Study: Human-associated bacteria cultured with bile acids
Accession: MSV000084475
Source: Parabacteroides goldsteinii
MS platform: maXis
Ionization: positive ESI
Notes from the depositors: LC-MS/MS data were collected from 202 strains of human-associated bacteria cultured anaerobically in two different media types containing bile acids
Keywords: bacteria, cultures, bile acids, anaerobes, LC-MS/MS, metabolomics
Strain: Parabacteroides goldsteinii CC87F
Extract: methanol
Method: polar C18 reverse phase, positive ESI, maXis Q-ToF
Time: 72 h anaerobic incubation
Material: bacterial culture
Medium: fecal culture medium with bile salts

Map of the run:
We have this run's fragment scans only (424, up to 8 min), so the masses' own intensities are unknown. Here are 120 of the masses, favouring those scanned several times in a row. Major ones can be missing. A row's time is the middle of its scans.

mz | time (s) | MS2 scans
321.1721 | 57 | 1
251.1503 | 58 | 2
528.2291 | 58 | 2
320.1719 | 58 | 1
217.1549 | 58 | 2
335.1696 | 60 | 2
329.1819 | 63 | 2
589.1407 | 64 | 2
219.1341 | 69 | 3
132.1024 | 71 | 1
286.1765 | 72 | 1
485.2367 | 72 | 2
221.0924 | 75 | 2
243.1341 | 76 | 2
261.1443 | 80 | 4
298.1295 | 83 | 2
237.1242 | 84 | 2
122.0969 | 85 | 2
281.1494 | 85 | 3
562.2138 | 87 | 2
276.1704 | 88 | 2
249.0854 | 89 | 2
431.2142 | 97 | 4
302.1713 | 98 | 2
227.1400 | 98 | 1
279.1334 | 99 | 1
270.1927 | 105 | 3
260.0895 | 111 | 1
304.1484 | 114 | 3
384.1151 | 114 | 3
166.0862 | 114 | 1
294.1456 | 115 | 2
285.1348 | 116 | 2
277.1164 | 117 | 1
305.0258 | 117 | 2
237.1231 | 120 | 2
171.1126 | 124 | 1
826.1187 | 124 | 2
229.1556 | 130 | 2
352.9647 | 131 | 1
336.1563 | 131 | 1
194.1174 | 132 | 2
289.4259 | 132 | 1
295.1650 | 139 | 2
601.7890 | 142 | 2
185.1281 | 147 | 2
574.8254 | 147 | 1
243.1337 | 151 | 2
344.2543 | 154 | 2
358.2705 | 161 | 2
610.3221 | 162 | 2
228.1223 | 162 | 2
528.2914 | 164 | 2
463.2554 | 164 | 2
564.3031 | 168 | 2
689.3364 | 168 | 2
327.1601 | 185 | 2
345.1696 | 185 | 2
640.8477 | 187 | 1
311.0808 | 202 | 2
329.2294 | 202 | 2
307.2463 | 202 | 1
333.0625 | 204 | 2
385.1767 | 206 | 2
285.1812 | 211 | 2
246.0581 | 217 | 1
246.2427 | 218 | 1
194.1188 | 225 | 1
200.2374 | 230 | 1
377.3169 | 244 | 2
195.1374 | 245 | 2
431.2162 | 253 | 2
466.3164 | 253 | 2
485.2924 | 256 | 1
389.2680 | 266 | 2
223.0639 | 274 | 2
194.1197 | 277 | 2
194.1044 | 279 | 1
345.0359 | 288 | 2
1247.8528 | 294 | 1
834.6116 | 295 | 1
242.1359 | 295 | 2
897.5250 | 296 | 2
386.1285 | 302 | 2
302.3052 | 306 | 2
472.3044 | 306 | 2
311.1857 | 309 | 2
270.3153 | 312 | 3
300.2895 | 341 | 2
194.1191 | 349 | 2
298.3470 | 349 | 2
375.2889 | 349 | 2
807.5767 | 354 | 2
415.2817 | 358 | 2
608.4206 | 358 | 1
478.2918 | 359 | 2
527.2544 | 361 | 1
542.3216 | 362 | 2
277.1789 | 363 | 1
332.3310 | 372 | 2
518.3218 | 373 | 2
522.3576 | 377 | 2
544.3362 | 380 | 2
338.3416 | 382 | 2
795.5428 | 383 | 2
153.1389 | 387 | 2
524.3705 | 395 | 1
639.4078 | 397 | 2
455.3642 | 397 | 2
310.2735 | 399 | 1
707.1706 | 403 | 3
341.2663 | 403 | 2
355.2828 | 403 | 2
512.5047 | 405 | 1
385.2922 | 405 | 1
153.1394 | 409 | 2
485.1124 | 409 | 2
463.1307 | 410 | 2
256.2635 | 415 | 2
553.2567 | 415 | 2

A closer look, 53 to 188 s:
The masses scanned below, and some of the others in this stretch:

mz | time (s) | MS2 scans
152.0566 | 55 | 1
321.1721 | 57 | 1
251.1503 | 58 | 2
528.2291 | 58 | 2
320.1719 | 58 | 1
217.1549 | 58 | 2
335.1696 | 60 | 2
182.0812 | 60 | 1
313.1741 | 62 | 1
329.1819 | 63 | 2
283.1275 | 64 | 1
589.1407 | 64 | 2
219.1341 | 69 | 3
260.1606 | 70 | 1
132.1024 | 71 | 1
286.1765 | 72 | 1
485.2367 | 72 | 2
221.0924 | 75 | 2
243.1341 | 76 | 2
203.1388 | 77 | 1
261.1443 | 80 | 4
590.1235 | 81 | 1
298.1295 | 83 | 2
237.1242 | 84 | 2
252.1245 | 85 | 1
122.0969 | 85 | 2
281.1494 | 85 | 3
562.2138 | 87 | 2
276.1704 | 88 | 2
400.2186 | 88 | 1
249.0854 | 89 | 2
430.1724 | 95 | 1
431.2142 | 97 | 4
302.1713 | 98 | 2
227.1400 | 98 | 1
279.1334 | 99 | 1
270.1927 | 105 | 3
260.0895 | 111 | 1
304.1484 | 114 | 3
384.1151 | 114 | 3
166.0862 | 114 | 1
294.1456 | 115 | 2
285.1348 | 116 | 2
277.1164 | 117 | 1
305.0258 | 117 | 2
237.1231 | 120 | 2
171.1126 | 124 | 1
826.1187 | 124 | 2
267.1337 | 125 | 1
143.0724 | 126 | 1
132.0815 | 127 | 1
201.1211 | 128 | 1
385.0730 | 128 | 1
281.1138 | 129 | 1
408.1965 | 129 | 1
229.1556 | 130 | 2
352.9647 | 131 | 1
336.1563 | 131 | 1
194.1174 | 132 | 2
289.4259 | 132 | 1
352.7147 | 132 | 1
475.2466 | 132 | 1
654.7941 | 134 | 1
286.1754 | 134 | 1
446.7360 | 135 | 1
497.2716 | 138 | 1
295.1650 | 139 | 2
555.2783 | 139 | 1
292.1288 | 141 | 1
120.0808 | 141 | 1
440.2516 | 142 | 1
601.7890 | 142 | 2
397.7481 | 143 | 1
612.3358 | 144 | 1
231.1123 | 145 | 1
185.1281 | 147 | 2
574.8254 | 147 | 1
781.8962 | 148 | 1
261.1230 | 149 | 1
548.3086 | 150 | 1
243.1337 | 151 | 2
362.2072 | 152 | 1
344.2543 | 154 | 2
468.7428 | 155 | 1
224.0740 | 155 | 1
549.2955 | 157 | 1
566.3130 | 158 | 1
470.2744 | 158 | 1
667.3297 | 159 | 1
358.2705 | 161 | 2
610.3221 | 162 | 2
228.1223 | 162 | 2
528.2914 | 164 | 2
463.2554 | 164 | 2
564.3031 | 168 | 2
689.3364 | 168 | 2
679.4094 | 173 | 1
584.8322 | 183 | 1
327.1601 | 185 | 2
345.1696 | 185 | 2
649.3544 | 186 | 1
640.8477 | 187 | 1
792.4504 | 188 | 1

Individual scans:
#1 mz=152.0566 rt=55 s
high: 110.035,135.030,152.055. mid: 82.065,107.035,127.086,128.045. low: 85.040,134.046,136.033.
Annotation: C5H5N5O, [M+H]+: guanine or an isomer (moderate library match). N=c1nc(O)c2nc[nH]c2[nH]1 Ambiguous: Isoguanine (Nc1nc(=O)[nH]c2nc[nH]c12) fits too. Compound class: Organoheterocyclic compounds > Imidazopyrimidines.
Annotated peaks:
152.055 C5H6N5O+ precursor
135.030 C5H3N4O+ loss of NH3
134.046 C5H4N5+ loss of H2O
110.035 C4H4N3O+ loss of CH2N2

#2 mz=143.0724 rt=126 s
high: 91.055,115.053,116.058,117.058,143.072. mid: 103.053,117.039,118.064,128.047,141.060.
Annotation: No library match. No confident formula. Fragments with one fitting formula: 91.055 C7H7+.

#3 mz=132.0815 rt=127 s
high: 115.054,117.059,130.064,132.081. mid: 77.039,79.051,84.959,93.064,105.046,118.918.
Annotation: Composition C9H10N+; not identified further. This scan alone may not settle the call.

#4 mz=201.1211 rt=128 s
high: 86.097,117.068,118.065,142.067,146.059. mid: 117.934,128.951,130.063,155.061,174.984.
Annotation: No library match. No confident formula. Fragments with one fitting formula: 86.097 C5H12N+.

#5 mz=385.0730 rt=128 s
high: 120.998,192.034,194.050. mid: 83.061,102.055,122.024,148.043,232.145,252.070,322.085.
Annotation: Ion formula probably C12H21N2O8S2+.
Ranked candidates for C12H20N2O8S2 [M+H]+:
O=C(O)CN(CCSSCCN(CC(=O)O)CC(=O)O)CC(=O)O: 39%
something else: 61%
Annotated peaks:
252.070 C8H14NO8+
194.050 C9H10N2OS+•
192.034 C9H8N2OS+•
148.043 C5H10NO2S+
122.024 C6H4NO2+
102.055 C4H8NO2+
83.061 C4H7N2+

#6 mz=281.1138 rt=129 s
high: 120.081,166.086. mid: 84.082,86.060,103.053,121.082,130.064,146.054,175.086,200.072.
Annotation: Likely Asp-Phe, NC(CC(=O)O)C(=O)NC(Cc1ccccc1)C(=O)O or a close isomer (C13H16N2O5, [M+H]+). Class: Carboxylic acids and derivatives.
Annotated peaks:
175.086 C10H11N2O+
166.086 C9H12NO2+
120.081 C8H10N+
103.053 C8H7+
86.060 C4H8NO+

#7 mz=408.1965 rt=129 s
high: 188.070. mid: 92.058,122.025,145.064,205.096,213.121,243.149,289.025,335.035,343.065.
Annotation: Ion formula probably C28H26NO2+.
Ranked candidates for C28H25NO2 [M+H]+:
Cc1ccccc1N1C(=O)C2C3c4ccccc4C(c4cc(C(C)C)ccc43)C2C1=O: 23%
Cc1ccc(N2C(=O)C3C4c5ccccc5C(c5cc(C(C)C)ccc54)C3C2=O)cc1: 18%
Cc1cccc(N2C(=O)C3C4c5ccccc5C(c5cc(C(C)C)ccc54)C3C2=O)c1: 12%
something else: 47%
Annotated peaks:
188.070 C11H10NO2+

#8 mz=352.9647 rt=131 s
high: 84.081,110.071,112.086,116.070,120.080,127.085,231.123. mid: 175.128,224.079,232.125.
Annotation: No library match. No confident formula. Fragments with one fitting formula: 120.080 C8H10N+, 116.070 C5H10NO2+, 84.081 C5H10N+.

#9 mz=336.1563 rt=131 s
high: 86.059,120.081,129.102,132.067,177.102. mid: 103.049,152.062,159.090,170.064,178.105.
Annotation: C16H22N3O5+; most likely C16H21N3O5 as [M+H]+. No structure assigned. This scan alone may not settle the call.
Annotated peaks:
177.102 C10H13N2O+
152.062 C12H8+•
129.102 C6H13N2O+
120.081 C8H10N+
103.049 C3H7N2O2+
86.059 C4H8NO+

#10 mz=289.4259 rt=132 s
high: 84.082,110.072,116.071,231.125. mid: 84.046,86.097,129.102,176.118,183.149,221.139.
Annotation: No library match. No confident formula. Fragments with one fitting formula: 86.097 C5H12N+, 84.082 C5H10N+.

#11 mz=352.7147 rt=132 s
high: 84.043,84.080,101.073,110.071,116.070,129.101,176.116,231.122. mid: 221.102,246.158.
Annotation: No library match. No confident formula. Fragments with one fitting formula: 116.070 C5H10NO2+, 110.071 C5H8N3+, 84.080 C5H10N+.

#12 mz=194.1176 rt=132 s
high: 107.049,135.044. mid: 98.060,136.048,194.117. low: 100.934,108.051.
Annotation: C11H16NO2+; most likely C11H15NO2 as [M+H]+. No structure assigned.
Annotated peaks:
194.117 C11H16NO2+ precursor
135.044 C8H7O2+ loss of C3H9N
107.049 C7H7O+ loss of C4H9NO
98.060 C5H8NO+ loss of C6H8O

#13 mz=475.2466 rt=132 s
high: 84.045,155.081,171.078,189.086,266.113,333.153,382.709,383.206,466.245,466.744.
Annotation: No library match. No confident formula. Fragments with one fitting formula: 84.045 C4H6NO+.

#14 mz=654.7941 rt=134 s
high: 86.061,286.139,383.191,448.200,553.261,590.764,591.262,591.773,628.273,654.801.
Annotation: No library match. No confident formula. Fragments with one fitting formula: 86.061 C4H8NO+.

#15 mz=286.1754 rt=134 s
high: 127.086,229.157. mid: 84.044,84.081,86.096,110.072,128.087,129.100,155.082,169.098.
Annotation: C13H24N3O4+; most likely C13H23N3O4 as [M+H]+. No structure assigned. Class: Carboxylic acids and derivatives.
Ranked candidates for C13H23N3O4 [M+H]+:
Gly-Pro-Ile, CCC(C)C(NC(=O)C1CCCN1C(=O)CN)C(=O)O: 10%
Gly-Pro-Leu, CC(C)CC(NC(=O)C1CCCN1C(=O)CN)C(=O)O: 7%
something else: 83%
Annotated peaks:
169.098 C8H13N2O2+
155.082 C7H11N2O2+
127.086 C6H11N2O+
110.072 C5H8N3+
86.096 C5H12N+
84.081 C5H10N+
84.044 C4H6NO+

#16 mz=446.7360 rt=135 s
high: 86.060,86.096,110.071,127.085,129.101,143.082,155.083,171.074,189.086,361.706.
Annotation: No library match. No confident formula. Fragments with one fitting formula: 86.096 C5H12N+, 86.060 C4H8NO+.

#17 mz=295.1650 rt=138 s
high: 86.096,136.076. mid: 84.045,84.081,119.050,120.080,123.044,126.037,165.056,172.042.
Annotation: [M+H]+ of C15H22N2O4; a weak lead is H-Leu-Tyr-OH, CC(C)CC(N)C(=O)NC(Cc1ccc(O)cc1)C(=O)O or something close to it. Class: Carboxylic acids and derivatives.
Annotated peaks:
165.056 C9H9O3+
136.076 C8H10NO+
123.044 C7H7O2+
120.080 C8H10N+
119.050 C8H7O+
86.096 C5H12N+
84.081 C5H10N+
84.045 C4H6NO+

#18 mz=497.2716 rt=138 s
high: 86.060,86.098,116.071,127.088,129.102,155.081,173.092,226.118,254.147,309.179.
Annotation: C22H37N6O7+; most likely C22H36N6O7 as [M+H]+. No structure assigned. Class: Polypeptides. This scan alone may not settle the call.
Ranked candidates for C22H36N6O7 [M+H]+:
CCC(C)C(NC(=O)C1CCCN1C(=O)CN)C(=O)N1CCCC1C(=O)NC(CC(N)=O)C(=O)O: 17%
CC(C)CC(NC(=O)C1CCCN1C(=O)CN)C(=O)N1CCCC1C(=O)NC(CC(N)=O)C(=O)O (in silico): 5%
something else: 78%
Annotated peaks:
226.118 C10H16N3O3+
173.092 C7H13N2O3+
155.081 C7H11N2O2+
129.102 C6H13N2O+
116.071 C5H10NO2+
86.060 C4H8NO+

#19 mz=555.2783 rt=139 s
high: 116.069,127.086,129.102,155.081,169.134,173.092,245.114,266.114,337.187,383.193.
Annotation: Ion formula probably C24H39N6O9+. Another ion of the same compound would help confirm this.
Annotated peaks:
383.193 C17H27N4O6+
266.114 C12H16N3O4+
173.092 C7H13N2O3+
169.134 C9H17N2O+
155.081 C7H11N2O2+
129.102 C6H13N2O+
127.086 C6H11N2O+

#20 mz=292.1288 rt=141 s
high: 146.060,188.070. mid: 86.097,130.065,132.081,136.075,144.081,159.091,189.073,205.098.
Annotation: [M+H]+ of C14H17N3O4; a weak lead is NC(CO)C(=O)NC(Cc1c[nH]c2ccccc12)C(=O)O or something close to it. Class: Carboxylic acids and derivatives.
Annotated peaks:
188.070 C11H10NO2+
159.091 C10H11N2+
146.060 C9H8NO+
144.081 C10H10N+
136.075 C8H10NO+
132.081 C9H10N+
130.065 C9H8N+
86.097 C5H12N+

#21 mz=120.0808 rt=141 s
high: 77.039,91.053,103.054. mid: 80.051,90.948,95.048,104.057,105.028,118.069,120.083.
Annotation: Ion formula probably C8H10N+. Possibly formed in the source.
Annotated peaks:
103.054 C8H7+ loss of NH3
77.039 C6H5+ loss of C2H5N

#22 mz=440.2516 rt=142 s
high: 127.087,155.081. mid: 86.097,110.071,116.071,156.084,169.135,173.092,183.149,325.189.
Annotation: [M+H]+ of C20H33N5O6; a weak lead is CC(C)CC(NC(=O)C1CCCN1C(=O)CN)C(=O)NCC(=O)N1CCCC1C(=O)O or something close to it. Class: Polypeptides.
Ranked candidates for C20H33N5O6 [M+H]+:
CC(C)CC(NC(=O)C1CCCN1C(=O)CN)C(=O)NCC(=O)N1CCCC1C(=O)O: 39%
CCC(C)C(NC(=O)C1CCCN1C(=O)CN)C(=O)NCC(=O)N1CCCC1C(=O)O: 15%
something else: 46%
Annotated peaks:
183.149 C10H19N2O+
173.092 C7H13N2O3+
155.081 C7H11N2O2+
127.087 C6H11N2O+
116.071 C5H10NO2+
110.071 C5H8N3+
86.097 C5H12N+

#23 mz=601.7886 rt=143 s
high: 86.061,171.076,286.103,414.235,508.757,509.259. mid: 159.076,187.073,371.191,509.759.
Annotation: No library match. No confident formula. Fragments with one fitting formula: 159.076 C6H11N2O3+, 86.061 C4H8NO+.

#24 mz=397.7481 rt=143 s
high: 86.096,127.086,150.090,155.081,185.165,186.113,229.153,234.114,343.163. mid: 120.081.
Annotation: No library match. No confident formula. Fragments with one fitting formula: 120.081 C8H10N+, 86.096 C5H12N+.

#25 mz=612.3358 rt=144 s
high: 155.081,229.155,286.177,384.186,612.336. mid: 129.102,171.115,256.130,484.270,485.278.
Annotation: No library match. No confident formula.

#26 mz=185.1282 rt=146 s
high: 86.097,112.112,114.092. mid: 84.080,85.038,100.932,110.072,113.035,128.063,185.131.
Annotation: C9H17N2O2+; most likely C9H16N2O2 as [M+H]+. No structure assigned. Class: Carboxylic acids and derivatives.
Annotated peaks:
113.035 C4H5N2O2+ loss of C5H12
112.112 C7H14N+ loss of C2H3NO2
86.097 C5H12N+ loss of C4H5NO2

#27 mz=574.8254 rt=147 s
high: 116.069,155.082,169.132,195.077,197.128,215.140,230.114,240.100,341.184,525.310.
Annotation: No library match. No confident formula.

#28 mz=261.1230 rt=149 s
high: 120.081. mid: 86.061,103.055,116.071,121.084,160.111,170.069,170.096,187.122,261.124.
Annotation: Tentatively cyclo(Phe-4-Hyp), O=C1C(Cc2ccccc2)N=C(O)C2CC(O)CN12 (C14H16N2O3, [M+H]+). Class: Carboxylic acids and derivatives.
Ranked candidates for C14H16N2O3 [M+H]+:
cyclo(Phe-4-Hyp), O=C1C(Cc2ccccc2)N=C(O)C2CC(O)CN12: 68%
cyclo(-L-Phe-D-6-Hyp), O=C1C(Cc2ccccc2)N=C(O)C2(O)CCCN12: 10%
something else: 22%
Annotated peaks:
261.124 C14H17N2O3+ precursor
187.122 C12H15N2+ loss of C2H2O3
170.096 C12H12N+ loss of C2H5NO3
120.081 C8H10N+
116.071 C5H10NO2+
103.055 C8H7+
86.061 C4H8NO+

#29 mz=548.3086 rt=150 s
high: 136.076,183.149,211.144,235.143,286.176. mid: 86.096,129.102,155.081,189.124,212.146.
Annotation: Ion formula probably C27H42N5O7+.
Annotated peaks:
286.176 C13H24N3O4+
211.144 C11H19N2O2+
189.124 C8H17N2O3+
183.149 C10H19N2O+
155.081 C7H11N2O2+
136.076 C8H10NO+
129.102 C6H13N2O+
86.096 C5H12N+

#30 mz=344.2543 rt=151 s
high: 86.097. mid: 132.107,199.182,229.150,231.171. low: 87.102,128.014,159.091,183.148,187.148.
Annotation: C17H34N3O4+; most likely C17H33N3O4 as [M+H]+. No structure assigned.
Ranked candidates for C17H33N3O4 [M+H]+:
Leu-Leu-Val, CC(C)CC(N)C(=O)NC(CC(C)C)C(=O)NC(C(=O)O)C(C)C: 8%
Ile-Leu-Val, CCC(C)C(N)C(=O)NC(CC(C)C)C(=O)NC(C(=O)O)C(C)C: 4%
something else: 88%
Annotated peaks:
231.171 C11H23N2O3+
187.148 C14H19+
86.097 C5H12N+

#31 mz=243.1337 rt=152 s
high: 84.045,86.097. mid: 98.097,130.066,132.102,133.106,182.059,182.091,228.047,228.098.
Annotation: C11H19N2O4+; most likely C11H18N2O4 as [M+H]+. No structure assigned. Class: Carboxylic acids and derivatives.
Ranked candidates for C11H18N2O4 [M+H]+:
Pyroglutamylleucine, CC(C)CC(NC(=O)C1CCC(=O)N1)C(=O)O: 15%
PyroglutamylIsoleucine, CCC(C)C(NC(=O)C1CCC(=O)N1)C(=O)O: 6%
something else: 79%
Annotated peaks:
132.102 C6H14NO2+
130.066 C9H8N+
98.097 C6H12N+
86.097 C5H12N+
84.045 C4H6NO+

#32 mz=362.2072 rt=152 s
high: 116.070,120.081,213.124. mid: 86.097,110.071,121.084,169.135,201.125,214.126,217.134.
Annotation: C19H28N3O4+; most likely C19H27N3O4 as [M+H]+. No structure assigned.
Annotated peaks:
217.134 C13H17N2O+
213.124 C10H17N2O3+
201.125 C12H15N3+•
120.081 C8H10N+
116.070 C5H10NO2+
110.071 C5H8N3+
86.097 C5H12N+

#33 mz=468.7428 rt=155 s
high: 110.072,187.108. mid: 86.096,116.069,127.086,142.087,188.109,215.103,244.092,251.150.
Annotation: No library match. No confident formula. Fragments with one fitting formula: 86.096 C5H12N+.

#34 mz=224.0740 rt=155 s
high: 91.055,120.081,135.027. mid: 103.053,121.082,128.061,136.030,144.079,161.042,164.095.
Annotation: Tentatively 2-benzyl-1,3-thiazolidine-4-carboxylic acid, O=C(O)C1CSC(Cc2ccccc2)N1 (C11H13NO2S, [M+H]+). Class: Carboxylic acids and derivatives. This scan alone may not settle the call.
Ranked candidates for C11H13NO2S [M+H]+:
2-benzyl-1,3-thiazolidine-4-carboxylic acid, O=C(O)C1CSC(Cc2ccccc2)N1: 62%
2-(4-methylphenyl)-1,3-thiazolidine-4-carboxylic acid, Cc1ccc(C2NC(C(=O)O)CS2)cc1: 4%
something else: 34%
Annotated peaks:
161.042 C10H9S+ loss of CH5NO2
135.027 C8H7S+ loss of C3H7NO2
128.061 C10H8+•
120.081 C8H10N+
91.055 C7H7+

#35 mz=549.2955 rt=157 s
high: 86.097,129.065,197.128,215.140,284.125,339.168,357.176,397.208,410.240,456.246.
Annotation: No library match. No confident formula. Fragments with one fitting formula: 129.065 C5H9N2O2+, 86.097 C5H12N+.

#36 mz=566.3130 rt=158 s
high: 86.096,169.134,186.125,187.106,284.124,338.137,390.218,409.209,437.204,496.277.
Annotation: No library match. No confident formula. Fragments with one fitting formula: 86.096 C5H12N+.

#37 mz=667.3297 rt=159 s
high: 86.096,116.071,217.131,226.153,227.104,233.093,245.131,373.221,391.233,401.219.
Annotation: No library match. No confident formula. Fragments with one fitting formula: 116.071 C5H10NO2+, 86.096 C5H12N+.

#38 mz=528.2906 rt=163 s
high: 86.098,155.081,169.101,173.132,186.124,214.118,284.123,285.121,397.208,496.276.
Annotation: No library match. No confident formula. Fragments with one fitting formula: 169.101 C13H13+.

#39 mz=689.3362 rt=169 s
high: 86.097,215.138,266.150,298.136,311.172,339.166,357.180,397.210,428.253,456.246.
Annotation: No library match. No confident formula. Fragments with one fitting formula: 86.097 C5H12N+.

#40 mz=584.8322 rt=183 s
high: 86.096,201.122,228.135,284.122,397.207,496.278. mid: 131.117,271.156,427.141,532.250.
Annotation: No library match. No confident formula. Fragments with one fitting formula: 86.096 C5H12N+.

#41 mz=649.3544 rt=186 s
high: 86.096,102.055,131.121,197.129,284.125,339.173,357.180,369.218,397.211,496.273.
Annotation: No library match. No confident formula. Fragments with one fitting formula: 102.055 C4H8NO2+, 86.096 C5H12N+.

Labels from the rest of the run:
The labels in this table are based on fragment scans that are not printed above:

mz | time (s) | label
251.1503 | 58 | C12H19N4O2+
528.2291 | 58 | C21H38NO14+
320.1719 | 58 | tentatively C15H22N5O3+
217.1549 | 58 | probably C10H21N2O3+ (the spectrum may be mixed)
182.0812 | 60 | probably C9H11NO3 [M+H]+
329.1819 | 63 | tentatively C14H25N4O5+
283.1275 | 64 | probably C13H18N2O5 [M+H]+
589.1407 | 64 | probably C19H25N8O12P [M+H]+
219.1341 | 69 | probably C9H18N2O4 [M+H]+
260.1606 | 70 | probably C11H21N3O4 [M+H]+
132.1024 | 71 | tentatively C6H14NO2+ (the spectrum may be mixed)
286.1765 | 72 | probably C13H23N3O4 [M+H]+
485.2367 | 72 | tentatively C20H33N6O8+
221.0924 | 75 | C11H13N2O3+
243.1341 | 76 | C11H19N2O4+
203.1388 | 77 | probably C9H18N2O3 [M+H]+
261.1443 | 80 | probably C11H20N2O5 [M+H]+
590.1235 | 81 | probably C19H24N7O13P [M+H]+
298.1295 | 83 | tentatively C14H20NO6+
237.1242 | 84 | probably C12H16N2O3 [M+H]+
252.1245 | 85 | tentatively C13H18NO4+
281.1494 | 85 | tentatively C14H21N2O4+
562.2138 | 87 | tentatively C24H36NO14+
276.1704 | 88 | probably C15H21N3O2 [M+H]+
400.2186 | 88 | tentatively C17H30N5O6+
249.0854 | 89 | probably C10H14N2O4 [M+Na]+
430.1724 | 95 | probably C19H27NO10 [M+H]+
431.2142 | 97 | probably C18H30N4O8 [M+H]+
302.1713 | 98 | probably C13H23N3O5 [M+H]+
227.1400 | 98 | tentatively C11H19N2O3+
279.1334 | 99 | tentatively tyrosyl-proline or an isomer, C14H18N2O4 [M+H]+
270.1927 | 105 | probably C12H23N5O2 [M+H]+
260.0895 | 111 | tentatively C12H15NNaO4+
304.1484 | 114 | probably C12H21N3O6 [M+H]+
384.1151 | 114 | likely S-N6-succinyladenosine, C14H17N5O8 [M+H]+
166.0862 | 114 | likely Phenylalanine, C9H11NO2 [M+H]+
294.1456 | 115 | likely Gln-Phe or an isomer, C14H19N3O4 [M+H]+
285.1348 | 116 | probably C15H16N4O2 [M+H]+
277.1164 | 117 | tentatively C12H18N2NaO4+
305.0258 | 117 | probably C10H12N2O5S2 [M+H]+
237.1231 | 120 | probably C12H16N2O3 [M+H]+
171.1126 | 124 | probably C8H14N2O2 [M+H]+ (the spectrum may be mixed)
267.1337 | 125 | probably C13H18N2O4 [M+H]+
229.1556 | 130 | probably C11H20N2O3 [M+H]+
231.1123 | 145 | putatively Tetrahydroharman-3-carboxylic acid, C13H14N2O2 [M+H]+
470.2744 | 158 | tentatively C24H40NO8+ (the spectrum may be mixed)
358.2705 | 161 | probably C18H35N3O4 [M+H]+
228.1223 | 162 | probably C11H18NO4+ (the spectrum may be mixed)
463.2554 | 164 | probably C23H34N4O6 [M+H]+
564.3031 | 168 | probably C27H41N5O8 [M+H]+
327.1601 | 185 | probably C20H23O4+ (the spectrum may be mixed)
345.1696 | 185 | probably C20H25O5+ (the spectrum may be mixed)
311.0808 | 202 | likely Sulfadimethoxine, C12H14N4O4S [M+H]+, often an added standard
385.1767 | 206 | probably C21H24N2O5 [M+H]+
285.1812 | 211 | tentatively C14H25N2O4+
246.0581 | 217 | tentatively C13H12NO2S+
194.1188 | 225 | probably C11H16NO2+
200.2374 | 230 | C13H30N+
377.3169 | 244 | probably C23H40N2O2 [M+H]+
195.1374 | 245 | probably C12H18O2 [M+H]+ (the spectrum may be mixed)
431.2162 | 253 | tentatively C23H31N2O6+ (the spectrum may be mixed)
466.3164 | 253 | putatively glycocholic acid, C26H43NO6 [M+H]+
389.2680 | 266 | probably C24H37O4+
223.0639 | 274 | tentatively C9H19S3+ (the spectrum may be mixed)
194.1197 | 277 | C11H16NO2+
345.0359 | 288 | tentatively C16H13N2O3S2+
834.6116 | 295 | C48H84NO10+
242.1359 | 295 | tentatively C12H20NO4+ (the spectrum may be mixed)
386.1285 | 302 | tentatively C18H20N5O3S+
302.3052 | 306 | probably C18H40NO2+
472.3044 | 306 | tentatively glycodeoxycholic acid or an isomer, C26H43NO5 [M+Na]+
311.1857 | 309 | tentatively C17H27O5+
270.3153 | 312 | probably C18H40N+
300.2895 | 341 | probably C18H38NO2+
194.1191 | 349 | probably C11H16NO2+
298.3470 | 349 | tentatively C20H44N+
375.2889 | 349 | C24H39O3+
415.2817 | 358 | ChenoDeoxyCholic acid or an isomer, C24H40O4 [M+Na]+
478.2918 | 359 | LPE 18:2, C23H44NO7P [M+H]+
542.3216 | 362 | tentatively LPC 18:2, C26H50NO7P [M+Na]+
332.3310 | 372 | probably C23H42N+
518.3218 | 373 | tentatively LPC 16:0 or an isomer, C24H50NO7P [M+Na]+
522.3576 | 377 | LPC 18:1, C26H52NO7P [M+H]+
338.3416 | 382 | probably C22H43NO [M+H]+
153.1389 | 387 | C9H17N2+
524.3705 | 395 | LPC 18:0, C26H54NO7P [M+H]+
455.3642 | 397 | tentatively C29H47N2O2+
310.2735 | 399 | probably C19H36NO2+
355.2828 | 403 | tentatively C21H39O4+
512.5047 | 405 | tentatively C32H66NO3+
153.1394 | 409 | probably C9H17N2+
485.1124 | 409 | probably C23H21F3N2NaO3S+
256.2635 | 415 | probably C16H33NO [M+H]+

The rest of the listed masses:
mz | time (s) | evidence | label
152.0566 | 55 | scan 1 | tentatively guanine or an isomer, C5H5N5O [M+H]+
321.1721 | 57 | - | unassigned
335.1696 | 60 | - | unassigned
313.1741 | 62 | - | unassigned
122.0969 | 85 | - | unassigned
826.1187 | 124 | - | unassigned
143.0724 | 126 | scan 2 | unassigned
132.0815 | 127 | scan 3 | probably C9H10N+
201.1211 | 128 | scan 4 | unassigned
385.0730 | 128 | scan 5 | tentatively C12H21N2O8S2+
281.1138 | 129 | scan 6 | likely Asp-Phe or an isomer, C13H16N2O5 [M+H]+
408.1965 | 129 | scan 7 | tentatively C28H26NO2+
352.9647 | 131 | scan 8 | unassigned
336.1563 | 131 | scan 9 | probably C16H21N3O5 [M+H]+
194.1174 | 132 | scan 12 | probably C11H15NO2 [M+H]+
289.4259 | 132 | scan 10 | unassigned
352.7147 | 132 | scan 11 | unassigned
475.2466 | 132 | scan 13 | unassigned
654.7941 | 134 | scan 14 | unassigned
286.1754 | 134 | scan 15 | probably C13H23N3O4 [M+H]+
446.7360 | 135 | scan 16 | unassigned
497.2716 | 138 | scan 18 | probably C22H36N6O7 [M+H]+
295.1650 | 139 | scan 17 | tentatively H-Leu-Tyr-OH or an isomer, C15H22N2O4 [M+H]+
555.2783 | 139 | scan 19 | tentatively C24H39N6O9+
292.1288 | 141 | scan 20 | tentatively NC(CO)C(=O)NC(Cc1c[nH]c2ccccc12)C(=O)O or an isomer, C14H17N3O4 [M+H]+
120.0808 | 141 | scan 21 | tentatively C8H10N+
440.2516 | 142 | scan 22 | tentatively CC(C)CC(NC(=O)C1CCCN1C(=O)CN)C(=O)NCC(=O)N1CCCC1C(=O)O or an isomer, C20H33N5O6 [M+H]+
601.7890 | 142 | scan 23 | unassigned
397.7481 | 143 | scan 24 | unassigned
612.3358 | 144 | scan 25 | unassigned
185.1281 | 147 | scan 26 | probably C9H16N2O2 [M+H]+
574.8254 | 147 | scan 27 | unassigned
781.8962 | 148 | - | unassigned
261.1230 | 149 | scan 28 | tentatively cyclo(Phe-4-Hyp), C14H16N2O3 [M+H]+
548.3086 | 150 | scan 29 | tentatively C27H42N5O7+
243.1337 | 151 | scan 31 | probably C11H18N2O4 [M+H]+
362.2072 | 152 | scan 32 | probably C19H27N3O4 [M+H]+
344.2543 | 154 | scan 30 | probably C17H33N3O4 [M+H]+
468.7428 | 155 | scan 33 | unassigned
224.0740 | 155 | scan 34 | tentatively 2-benzyl-1,3-thiazolidine-4-carboxylic acid, C11H13NO2S [M+H]+
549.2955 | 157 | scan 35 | unassigned
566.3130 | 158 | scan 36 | unassigned
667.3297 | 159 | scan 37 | unassigned
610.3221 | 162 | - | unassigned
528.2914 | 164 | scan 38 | unassigned
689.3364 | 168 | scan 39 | unassigned
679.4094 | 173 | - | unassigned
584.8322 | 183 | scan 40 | unassigned
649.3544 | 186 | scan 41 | unassigned
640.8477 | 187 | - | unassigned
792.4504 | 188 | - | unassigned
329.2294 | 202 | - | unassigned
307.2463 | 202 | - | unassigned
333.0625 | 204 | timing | probably [M+Na]+ of the molecule that gives 311.0808 (likely Sulfadimethoxine), often an added standard
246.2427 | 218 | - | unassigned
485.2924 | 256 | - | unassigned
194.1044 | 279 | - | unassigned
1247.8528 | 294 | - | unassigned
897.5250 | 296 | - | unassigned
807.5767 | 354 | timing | probably [2M+Na]+ of the molecule that gives 415.2817 (ChenoDeoxyCholic acid or an isomer)
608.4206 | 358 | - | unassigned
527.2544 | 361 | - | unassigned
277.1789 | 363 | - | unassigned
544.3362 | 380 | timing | probably [M+Na]+ of the molecule that gives 522.3576 (LPC 18:1)
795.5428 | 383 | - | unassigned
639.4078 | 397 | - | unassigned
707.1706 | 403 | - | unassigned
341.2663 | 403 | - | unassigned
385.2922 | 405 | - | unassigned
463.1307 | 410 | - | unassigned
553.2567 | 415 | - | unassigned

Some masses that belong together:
- At 202 s, 2 masses probably come from one molecule, likely Sulfadimethoxine (C12H14N4O4S), often an added standard: 311.0808 [M+H]+ and 333.0625 [M+Na]+.
- At 358 s, 2 masses probably come from one molecule, ChenoDeoxyCholic acid or an isomer (C24H40O4): 415.2817 [M+Na]+ and 807.5767 [2M+Na]+.
- At 377 s, 2 masses probably come from one molecule, LPC 18:1 (C26H52NO7P): 522.3576 [M+H]+ and 544.3362 [M+Na]+.